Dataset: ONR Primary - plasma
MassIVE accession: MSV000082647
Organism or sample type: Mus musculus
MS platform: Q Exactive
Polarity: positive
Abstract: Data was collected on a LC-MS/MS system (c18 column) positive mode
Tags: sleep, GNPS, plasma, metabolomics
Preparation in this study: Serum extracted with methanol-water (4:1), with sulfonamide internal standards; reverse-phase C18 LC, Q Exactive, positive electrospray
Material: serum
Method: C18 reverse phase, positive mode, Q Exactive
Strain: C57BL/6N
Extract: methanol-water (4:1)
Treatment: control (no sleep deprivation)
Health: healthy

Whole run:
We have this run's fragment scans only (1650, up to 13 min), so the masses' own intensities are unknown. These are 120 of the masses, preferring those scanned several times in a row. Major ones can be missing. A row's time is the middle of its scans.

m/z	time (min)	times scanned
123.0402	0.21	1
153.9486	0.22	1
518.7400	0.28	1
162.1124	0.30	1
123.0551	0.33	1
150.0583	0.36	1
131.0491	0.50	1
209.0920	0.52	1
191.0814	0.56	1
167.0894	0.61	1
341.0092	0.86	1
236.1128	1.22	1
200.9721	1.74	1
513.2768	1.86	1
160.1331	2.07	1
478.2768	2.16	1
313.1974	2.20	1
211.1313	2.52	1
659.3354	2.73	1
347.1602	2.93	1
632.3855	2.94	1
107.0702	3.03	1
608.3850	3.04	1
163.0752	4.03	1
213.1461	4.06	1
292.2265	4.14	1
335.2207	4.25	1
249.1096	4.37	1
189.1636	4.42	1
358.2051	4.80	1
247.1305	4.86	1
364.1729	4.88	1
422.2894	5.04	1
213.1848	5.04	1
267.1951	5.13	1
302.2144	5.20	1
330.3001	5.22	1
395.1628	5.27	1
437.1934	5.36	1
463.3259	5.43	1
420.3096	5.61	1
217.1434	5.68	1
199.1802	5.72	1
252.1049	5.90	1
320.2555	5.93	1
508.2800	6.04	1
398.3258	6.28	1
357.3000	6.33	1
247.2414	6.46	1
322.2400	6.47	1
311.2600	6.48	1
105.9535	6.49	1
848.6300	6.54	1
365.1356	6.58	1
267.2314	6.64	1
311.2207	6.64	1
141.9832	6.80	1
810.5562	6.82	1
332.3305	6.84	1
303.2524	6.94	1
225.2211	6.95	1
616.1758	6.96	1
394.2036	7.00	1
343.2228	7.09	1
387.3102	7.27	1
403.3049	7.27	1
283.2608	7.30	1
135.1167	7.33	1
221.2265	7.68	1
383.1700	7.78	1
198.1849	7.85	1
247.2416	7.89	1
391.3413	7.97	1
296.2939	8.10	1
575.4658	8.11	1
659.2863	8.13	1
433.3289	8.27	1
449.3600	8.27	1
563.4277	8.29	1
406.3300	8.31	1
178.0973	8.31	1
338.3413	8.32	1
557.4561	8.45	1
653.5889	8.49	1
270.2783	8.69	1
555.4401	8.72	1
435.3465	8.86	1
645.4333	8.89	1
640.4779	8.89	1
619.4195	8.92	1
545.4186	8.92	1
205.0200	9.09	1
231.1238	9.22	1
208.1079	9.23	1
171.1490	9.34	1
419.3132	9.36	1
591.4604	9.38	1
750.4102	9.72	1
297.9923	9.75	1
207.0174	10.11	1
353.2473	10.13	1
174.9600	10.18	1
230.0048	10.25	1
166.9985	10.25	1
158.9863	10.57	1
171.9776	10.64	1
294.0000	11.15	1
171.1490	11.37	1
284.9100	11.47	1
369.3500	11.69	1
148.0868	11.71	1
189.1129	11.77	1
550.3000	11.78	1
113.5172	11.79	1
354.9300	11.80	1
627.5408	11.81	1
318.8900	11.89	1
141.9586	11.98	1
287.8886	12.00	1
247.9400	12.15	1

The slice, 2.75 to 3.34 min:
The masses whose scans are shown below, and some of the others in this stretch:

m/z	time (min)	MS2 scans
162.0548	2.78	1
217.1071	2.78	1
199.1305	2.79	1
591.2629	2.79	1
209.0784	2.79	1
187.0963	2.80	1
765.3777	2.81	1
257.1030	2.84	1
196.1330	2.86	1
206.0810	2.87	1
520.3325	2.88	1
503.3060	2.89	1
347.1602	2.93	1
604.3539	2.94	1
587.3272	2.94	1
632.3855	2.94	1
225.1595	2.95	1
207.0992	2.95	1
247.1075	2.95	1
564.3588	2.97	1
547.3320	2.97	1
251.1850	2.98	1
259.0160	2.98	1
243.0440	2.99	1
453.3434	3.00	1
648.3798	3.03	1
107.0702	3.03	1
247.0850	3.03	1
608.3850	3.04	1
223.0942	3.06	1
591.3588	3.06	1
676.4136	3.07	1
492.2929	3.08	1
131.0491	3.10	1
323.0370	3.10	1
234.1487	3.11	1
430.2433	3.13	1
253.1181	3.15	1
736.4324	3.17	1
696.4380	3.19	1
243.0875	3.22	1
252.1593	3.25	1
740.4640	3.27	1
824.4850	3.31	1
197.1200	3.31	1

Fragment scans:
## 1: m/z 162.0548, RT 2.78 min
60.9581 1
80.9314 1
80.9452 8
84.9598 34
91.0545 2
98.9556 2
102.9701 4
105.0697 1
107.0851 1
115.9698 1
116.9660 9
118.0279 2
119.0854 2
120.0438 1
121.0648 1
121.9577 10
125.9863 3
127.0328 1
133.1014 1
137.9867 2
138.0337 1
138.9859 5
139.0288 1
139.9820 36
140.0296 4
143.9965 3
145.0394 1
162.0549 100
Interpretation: Probably not a sample metabolite as such: magnesium adduct ion, MgC3H12N3OS+. Estimated probability 0.56.

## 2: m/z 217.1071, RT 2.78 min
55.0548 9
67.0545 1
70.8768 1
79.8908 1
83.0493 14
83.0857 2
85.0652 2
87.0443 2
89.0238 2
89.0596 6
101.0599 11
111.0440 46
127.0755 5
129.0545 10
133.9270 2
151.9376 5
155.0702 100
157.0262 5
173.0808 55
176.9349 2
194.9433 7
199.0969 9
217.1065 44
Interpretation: Composition C10H17O5+; not identified further. Estimated probability 0.99.
Peak formulas, by exact mass:
- 55.0548 = C4H7+
- 83.0493 = C5H7O+
- 89.0596 = C4H9O2+
- 101.0599 = C5H9O2+
- 111.0440 = C6H7O2+
- 127.0755 = C7H11O2+
- 129.0545 = C6H9O3+
- 155.0702 = C8H11O3+
- 173.0808 = C8H13O4+
- 199.0969 = C10H15O4+
- 217.1065 = C10H17O5+ precursor

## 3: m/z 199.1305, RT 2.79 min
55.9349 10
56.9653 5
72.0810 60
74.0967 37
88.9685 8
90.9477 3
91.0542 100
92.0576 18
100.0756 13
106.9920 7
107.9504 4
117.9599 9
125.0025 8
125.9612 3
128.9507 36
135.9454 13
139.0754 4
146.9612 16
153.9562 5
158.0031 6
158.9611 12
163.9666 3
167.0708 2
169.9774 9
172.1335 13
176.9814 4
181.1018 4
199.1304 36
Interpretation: Tentatively Dibenzylamine, c1ccc(CNCc2ccccc2)cc1 (C14H15N, [M+H]+). The selected precursor is its M+1 isotope peak. Estimated probability 0.64.

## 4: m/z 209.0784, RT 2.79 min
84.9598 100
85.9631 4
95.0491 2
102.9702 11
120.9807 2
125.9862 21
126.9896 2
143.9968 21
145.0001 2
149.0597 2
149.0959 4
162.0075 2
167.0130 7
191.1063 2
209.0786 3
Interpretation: Composition C9H14NaO4+; not identified further. This ion alone may not settle the call. Some main peaks are unassigned, so the spectrum may be mixed.

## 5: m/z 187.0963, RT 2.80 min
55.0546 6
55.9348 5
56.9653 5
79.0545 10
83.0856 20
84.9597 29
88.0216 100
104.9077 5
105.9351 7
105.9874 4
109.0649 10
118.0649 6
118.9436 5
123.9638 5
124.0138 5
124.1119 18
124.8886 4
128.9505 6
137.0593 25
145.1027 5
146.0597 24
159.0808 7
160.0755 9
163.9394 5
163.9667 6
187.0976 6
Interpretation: Composition C9H15O4+; not identified further. This scan alone may not settle the call. Some main peaks are unassigned, so the spectrum may be mixed.

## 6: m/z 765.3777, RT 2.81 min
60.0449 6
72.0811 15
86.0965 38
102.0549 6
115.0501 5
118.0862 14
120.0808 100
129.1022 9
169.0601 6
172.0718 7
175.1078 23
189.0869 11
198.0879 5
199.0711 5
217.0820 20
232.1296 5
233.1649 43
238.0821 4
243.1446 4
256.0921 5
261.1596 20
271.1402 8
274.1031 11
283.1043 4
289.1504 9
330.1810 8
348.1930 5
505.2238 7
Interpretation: Ion C34H53N8O12+, likely [M+H]+ of C34H52N8O12; structure open. Estimated probability 0.88.
Peak formulas, by exact mass:
- 60.0449 = C2H6NO+
- 72.0811 = C4H10N+
- 86.0965 = C5H12N+
- 102.0549 = C4H8NO2+
- 115.0501 = C4H7N2O2+
- 118.0862 = C5H12NO2+
- 120.0808 = C8H10N+
- 129.1022 = C6H13N2O+
- 169.0601 = C7H9N2O3+
- 172.0718 = C6H10N3O3+
- 175.1078 = C7H15N2O3+
- 189.0869 = C7H13N2O4+
- 198.0879 = C8H12N3O3+
- 199.0711 = C8H11N2O4+
- 217.0820 = C8H13N2O5+
- 233.1649 = C14H21N2O+
- 238.0821 = C10H12N3O4+
- 243.1446 = C10H19N4O3+
- 256.0921 = C10H14N3O5+
- 261.1596 = C15H21N2O2+
- 271.1402 = C11H19N4O4+
- 274.1031 = C10H16N3O6+
- 289.1504 = C11H21N4O5+
- 330.1810 = C18H24N3O3+
- 348.1930 = C19H22N7+
- 505.2238 = C19H33N6O10+

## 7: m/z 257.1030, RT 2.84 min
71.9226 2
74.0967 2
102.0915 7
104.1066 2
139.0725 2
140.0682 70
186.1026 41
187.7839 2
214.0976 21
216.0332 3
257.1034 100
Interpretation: Composition C13H13N4O2+; not identified further.

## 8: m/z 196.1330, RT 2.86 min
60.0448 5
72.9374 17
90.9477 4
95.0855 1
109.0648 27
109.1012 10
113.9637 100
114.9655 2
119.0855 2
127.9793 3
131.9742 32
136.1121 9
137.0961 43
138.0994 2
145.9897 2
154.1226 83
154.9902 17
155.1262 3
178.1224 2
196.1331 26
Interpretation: Best ion formula, uncertain: C11H18NO2+.

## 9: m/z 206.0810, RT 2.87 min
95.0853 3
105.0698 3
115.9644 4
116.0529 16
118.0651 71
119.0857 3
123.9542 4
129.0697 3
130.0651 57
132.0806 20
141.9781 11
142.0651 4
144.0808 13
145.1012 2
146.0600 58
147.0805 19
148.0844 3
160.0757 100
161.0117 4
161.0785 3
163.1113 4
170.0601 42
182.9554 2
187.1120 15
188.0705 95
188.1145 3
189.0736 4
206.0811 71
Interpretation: Putatively Indolelactic acid (C11H11NO3, [M+H]+): O=C(O)C(O)Cc1c[nH]c2ccccc12. Class: Indoles and derivatives.
Peak formulas, by exact mass:
- 118.0651 = C8H8N+
- 130.0651 = C9H8N+ indolylmethyl (quinolinium)
- 132.0806 = C9H10N+
- 142.0651 = C10H8N+
- 144.0808 = C10H10N+
- 146.0600 = C9H8NO+
- 160.0757 = C10H10NO+
- 170.0601 = C11H8NO+
- 188.0705 = C11H10NO2+
- 206.0811 = C11H12NO3+ precursor

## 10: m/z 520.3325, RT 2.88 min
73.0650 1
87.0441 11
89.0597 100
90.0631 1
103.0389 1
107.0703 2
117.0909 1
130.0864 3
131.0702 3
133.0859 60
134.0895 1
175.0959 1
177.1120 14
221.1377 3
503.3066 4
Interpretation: Putatively undecaethylene glycol (C22H46O12, [M+NH4]+): OCCOCCOCCOCCOCCOCCOCCOCCOCCOCCOCCO. Class: Organooxygen compounds.
Peak formulas, by exact mass:
- 73.0650 = C4H9O+
- 87.0441 = C4H7O2+
- 89.0597 = C4H9O2+
- 131.0702 = C6H11O3+
- 133.0859 = C6H13O3+
- 175.0959 = C8H15O4+
- 177.1120 = C8H17O4+
- 221.1377 = C10H21O5+
- 503.3066 = C22H47O12+

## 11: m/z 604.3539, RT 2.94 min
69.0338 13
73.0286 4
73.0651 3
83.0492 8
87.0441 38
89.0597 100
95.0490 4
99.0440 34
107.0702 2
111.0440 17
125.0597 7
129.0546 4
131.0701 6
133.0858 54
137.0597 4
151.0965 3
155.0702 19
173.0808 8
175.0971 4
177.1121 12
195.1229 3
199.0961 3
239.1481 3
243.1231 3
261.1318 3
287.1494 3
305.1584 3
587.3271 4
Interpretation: Ion C26H54NO14+, likely [M+NH4]+ of C26H50O14; structure open. Estimated probability 0.97.
Peak formulas, by exact mass:
- 69.0338 = C4H5O+
- 73.0286 = C3H5O2+
- 83.0492 = C5H7O+
- 87.0441 = C4H7O2+
- 89.0597 = C4H9O2+
- 99.0440 = C5H7O2+
- 111.0440 = C6H7O2+
- 125.0597 = C7H9O2+
- 129.0546 = C6H9O3+
- 131.0701 = C6H11O3+
- 133.0858 = C6H13O3+
- 155.0702 = C8H11O3+
- 173.0808 = C8H13O4+
- 177.1121 = C8H17O4+
- 587.3271 = C26H51O14+

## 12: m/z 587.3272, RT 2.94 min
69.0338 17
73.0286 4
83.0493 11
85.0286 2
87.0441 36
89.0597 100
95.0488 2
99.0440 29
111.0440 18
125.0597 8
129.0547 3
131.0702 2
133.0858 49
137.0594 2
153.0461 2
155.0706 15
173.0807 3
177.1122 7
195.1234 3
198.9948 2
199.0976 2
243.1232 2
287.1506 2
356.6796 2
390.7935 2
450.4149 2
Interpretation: Elutes with scan 11, and together they fit one molecule, C26H50O14, as [M+NH4]+ there and [M+H]+ here. So this ion is probably C26H51O14+.
Peak formulas, by exact mass:
- 69.0338 = C4H5O+
- 83.0493 = C5H7O+
- 87.0441 = C4H7O2+
- 89.0597 = C4H9O2+
- 99.0440 = C5H7O2+
- 111.0440 = C6H7O2+
- 125.0597 = C7H9O2+
- 133.0858 = C6H13O3+
- 155.0706 = C8H11O3+
- 177.1122 = C8H17O4+

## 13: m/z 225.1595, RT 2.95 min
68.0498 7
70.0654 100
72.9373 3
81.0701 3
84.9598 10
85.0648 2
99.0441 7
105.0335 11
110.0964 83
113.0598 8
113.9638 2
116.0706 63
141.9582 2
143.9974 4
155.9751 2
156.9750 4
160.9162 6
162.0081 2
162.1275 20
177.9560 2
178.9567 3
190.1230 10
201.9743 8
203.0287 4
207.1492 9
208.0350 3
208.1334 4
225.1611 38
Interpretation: Composition C12H21N2O2+; not identified further. Estimated probability 0.99. Likely class: Carboxylic acids and derivatives.
Peak formulas, by exact mass:
- 68.0498 = C4H6N+
- 70.0654 = C4H8N+
- 99.0441 = C5H7O2+
- 105.0335 = C7H5O+
- 110.0964 = C7H12N+
- 113.0598 = C6H9O2+
- 116.0706 = C5H10NO2+
- 162.1275 = C11H16N+
- 190.1230 = C12H16NO+
- 207.1492 = C12H19N2O+
- 225.1611 = C12H21N2O2+ precursor

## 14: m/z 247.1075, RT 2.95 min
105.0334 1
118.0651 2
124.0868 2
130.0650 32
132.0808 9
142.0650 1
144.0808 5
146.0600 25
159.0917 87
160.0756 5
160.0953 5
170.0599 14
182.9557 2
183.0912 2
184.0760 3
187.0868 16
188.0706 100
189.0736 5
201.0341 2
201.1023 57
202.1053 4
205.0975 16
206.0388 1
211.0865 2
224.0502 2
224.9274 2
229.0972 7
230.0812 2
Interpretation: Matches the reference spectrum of N-Acetyltryptophan. Formula C13H14N2O3, ion [M+H]+, structure CC(O)=NC(Cc1c[nH]c2ccccc12)C(=O)O. (Carboxylic acids and derivatives).
Peak formulas, by exact mass:
- 118.0651 = C8H8N+
- 130.0650 = C9H8N+ indolylmethyl (quinolinium)
- 132.0808 = C9H10N+
- 142.0650 = C10H8N+
- 144.0808 = C10H10N+
- 146.0600 = C9H8NO+
- 159.0917 = C10H11N2+ tryptophan immonium
- 160.0756 = C10H10NO+
- 170.0599 = C11H8NO+
- 183.0912 = C12H11N2+
- 184.0760 = C12H10NO+
- 187.0868 = C11H11N2O+
- 188.0706 = C11H10NO2+
- 201.1023 = C12H13N2O+
- 205.0975 = C11H13N2O2+
- 211.0865 = C13H11N2O+
- 229.0972 = C13H13N2O2+
- 230.0812 = C13H12NO3+

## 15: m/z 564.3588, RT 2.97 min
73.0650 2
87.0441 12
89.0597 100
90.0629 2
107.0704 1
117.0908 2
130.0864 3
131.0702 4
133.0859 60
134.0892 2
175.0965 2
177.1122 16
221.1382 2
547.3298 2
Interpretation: Neutral formula C24H50O13 ([M+NH4]+); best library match dodecaethylene glycol, SMILES O(CCOCCOCCOCCOCCO)CCOCCOCCOCCOCCOCCOCCO. Compound class: Organooxygen compounds.
Peak formulas, by exact mass:
- 73.0650 = C4H9O+
- 87.0441 = C4H7O2+
- 89.0597 = C4H9O2+
- 117.0908 = C6H13O2+
- 131.0702 = C6H11O3+
- 133.0859 = C6H13O3+
- 175.0965 = C8H15O4+
- 177.1122 = C8H17O4+
- 221.1382 = C10H21O5+

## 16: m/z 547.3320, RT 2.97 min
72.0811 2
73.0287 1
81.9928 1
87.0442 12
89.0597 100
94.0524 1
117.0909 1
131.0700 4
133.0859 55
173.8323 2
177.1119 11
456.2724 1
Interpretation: Comes out with scan 15, and together they fit one molecule, C24H50O13, as [M+NH4]+ there and [M+H]+ here. Likely dodecaethylene glycol, OCCOCCOCCOCCOCCOCCOCCOCCOCCOCCOCCOCCO (C24H50O13, [M+H]+). Estimated probability 0.84. Likely class: Organooxygen compounds.
Ranked candidates for C24H50O13 [M+H]+:
- dodecaethylene glycol, OCCOCCOCCOCCOCCOCCOCCOCCOCCOCCOCCOCCO: 0.84
- not listed: 0.16
Peak formulas, by exact mass:
- 87.0442 = C4H7O2+
- 89.0597 = C4H9O2+
- 131.0700 = C6H11O3+
- 133.0859 = C6H13O3+
- 177.1119 = C8H17O4+

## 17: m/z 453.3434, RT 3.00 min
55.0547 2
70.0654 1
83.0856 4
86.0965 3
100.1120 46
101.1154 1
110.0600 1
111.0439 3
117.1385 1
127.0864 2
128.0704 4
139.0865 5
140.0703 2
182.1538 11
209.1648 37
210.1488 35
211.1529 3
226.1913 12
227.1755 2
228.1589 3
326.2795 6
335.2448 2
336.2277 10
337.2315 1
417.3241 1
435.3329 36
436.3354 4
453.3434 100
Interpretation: Composition C24H45N4O4+; not identified further. Estimated probability 1.00. Likely class: Lactams.
Peak formulas, by exact mass:
- 55.0547 = C4H7+
- 83.0856 = C6H11+
- 86.0965 = C5H12N+
- 100.1120 = C6H14N+
- 111.0439 = C6H7O2+
- 127.0864 = C6H11N2O+
- 128.0704 = C6H10NO2+
- 139.0865 = C7H11N2O+
- 140.0703 = C7H10NO2+
- 182.1538 = C11H20NO+
- 209.1648 = C12H21N2O+
- 210.1488 = C12H20NO2+
- 226.1913 = C12H24N3O+
- 228.1589 = C12H22NO3+
- 326.2795 = C18H36N3O2+
- 335.2448 = C18H31N4O2+
- 336.2277 = C18H30N3O3+
- 435.3329 = C24H43N4O3+
- 453.3434 = C24H45N4O4+ precursor

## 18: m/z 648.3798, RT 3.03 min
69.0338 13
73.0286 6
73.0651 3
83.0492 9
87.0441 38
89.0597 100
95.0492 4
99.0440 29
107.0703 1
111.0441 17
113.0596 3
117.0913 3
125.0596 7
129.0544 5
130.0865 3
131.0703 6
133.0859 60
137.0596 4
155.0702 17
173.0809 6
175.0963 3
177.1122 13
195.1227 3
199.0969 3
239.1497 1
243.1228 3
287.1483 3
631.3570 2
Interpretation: Ion C28H58NO15+, likely [M+NH4]+ of C28H54O15; structure open. Estimated probability 0.96.
Ranked candidates for C28H54O15 [M+NH4]+:
- OCCOCCOCCOCCOCCOCCOC1COC2C(OCCOCCOCCOCCOCCO)COC12 (in silico): 0.14
- not listed: 0.86
Peak formulas, by exact mass:
- 69.0338 = C4H5O+
- 73.0286 = C3H5O2+
- 83.0492 = C5H7O+
- 87.0441 = C4H7O2+
- 89.0597 = C4H9O2+
- 99.0440 = C5H7O2+
- 111.0441 = C6H7O2+
- 125.0596 = C7H9O2+
- 129.0544 = C6H9O3+
- 131.0703 = C6H11O3+
- 133.0859 = C6H13O3+
- 137.0596 = C8H9O2+
- 155.0702 = C8H11O3+
- 173.0809 = C8H13O4+
- 177.1122 = C8H17O4+

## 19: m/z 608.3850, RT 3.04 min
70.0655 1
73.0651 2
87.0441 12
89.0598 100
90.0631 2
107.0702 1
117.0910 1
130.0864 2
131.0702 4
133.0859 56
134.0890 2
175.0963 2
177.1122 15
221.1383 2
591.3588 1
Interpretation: [M+NH4]+ of C26H54O14. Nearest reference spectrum HO-PEG13-OH, OCCOCCOCCOCCOCCOCCOCCOCCOCCOCCOCCOCCOCCO; the fit is partial, so an isomer is as likely.
Peak formulas, by exact mass:
- 73.0651 = C4H9O+
- 87.0441 = C4H7O2+
- 89.0598 = C4H9O2+
- 117.0910 = C6H13O2+
- 133.0859 = C6H13O3+
- 177.1122 = C8H17O4+
- 221.1383 = C10H21O5+

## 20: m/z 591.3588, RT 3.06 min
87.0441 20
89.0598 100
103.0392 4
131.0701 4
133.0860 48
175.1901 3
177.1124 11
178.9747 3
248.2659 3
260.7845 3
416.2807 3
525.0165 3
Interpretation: Elutes with scan 19, and together they fit one molecule, C26H54O14, as [M+NH4]+ there and [M+H]+ here. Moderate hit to HO-PEG13-OH, OCCOCCOCCOCCOCCOCCOCCOCCOCCOCCOCCOCCOCCO; C26H54O14 as [M+H]+. The formula is firmer than the structure.
Peak formulas, by exact mass:
- 87.0441 = C4H7O2+
- 89.0598 = C4H9O2+
- 131.0701 = C6H11O3+
- 133.0860 = C6H13O3+
- 177.1124 = C8H17O4+

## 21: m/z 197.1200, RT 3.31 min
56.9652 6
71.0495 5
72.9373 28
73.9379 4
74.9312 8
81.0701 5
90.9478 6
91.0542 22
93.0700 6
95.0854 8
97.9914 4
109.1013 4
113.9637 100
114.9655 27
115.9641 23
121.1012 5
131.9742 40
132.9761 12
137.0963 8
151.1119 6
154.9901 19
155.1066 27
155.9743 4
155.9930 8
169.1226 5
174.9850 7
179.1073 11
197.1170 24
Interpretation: Formula: undetermined. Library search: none.

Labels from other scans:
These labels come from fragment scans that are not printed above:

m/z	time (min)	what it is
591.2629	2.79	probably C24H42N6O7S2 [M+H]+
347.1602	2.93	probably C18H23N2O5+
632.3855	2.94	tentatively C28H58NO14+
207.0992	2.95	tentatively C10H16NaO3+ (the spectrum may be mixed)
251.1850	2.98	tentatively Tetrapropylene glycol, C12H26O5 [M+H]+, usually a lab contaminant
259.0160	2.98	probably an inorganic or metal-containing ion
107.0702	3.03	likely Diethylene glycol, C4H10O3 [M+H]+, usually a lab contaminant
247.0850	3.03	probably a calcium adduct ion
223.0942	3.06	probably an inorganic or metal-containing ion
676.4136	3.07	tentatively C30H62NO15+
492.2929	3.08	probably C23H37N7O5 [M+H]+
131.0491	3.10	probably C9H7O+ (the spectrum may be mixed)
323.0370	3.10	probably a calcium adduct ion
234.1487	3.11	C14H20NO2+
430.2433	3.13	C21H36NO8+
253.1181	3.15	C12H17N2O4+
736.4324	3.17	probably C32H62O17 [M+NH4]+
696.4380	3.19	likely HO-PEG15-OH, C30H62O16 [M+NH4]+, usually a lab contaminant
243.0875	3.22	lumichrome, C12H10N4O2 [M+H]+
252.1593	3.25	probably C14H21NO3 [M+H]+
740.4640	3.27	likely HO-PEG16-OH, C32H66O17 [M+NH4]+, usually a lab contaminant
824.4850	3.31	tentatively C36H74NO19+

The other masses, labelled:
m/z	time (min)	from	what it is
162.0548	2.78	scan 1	probably a magnesium adduct ion
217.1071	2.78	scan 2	C10H17O5+
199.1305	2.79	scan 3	perhaps an isotope peak of C14H16N+
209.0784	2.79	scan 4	probably C9H14NaO4+ (the spectrum may be mixed)
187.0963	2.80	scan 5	probably C9H15O4+ (the spectrum may be mixed)
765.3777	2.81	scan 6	probably C34H52N8O12 [M+H]+
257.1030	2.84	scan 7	probably C13H13N4O2+
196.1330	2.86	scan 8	tentatively C11H18NO2+
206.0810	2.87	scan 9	putatively Indolelactic acid, C11H11NO3 [M+H]+
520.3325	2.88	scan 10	putatively undecaethylene glycol, C22H46O12 [M+NH4]+, usually a lab contaminant
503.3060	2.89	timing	probably [M+H]+ of the molecule that gives 520.3325 (putatively undecaethylene glycol), usually a lab contaminant
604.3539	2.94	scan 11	probably C26H50O14 [M+NH4]+
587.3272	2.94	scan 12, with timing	probably [M+H]+ of the molecule that gives 604.3539 (C26H50O14)
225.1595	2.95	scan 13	C12H21N2O2+
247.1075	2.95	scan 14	putatively N-Acetyltryptophan, C13H14N2O3 [M+H]+
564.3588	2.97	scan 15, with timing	probably [M+NH4]+ of the molecule that gives 547.3320 (likely dodecaethylene glycol), usually a lab contaminant
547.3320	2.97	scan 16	likely dodecaethylene glycol, C24H50O13 [M+H]+, usually a lab contaminant
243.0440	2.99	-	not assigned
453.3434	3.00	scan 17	C24H45N4O4+
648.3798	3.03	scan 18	probably C28H54O15 [M+NH4]+
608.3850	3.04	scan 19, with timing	probably [M+NH4]+ of the molecule that gives 591.3588 (tentatively HO-PEG13-OH or an isomer), usually a lab contaminant
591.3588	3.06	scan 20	tentatively HO-PEG13-OH or an isomer, C26H54O14 [M+H]+, usually a lab contaminant
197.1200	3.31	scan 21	not assigned

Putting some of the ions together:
- At 2.88 min, 2 masses probably come from one molecule, putatively undecaethylene glycol (C22H46O12), usually a lab contaminant: 520.3325 [M+NH4]+ and 503.3060 [M+H]+.
- At 2.94 min, 2 masses probably come from one molecule, C26H50O14: 604.3539 [M+NH4]+ and 587.3272 [M+H]+.
- At 2.97 min, 2 masses probably come from one molecule, likely dodecaethylene glycol (C24H50O13), usually a lab contaminant: 547.3320 [M+H]+ and 564.3588 [M+NH4]+.
- At 3.06 min, 2 masses probably come from one molecule, tentatively HO-PEG13-OH or an isomer (C26H54O14), usually a lab contaminant: 591.3588 [M+H]+ and 608.3850 [M+NH4]+.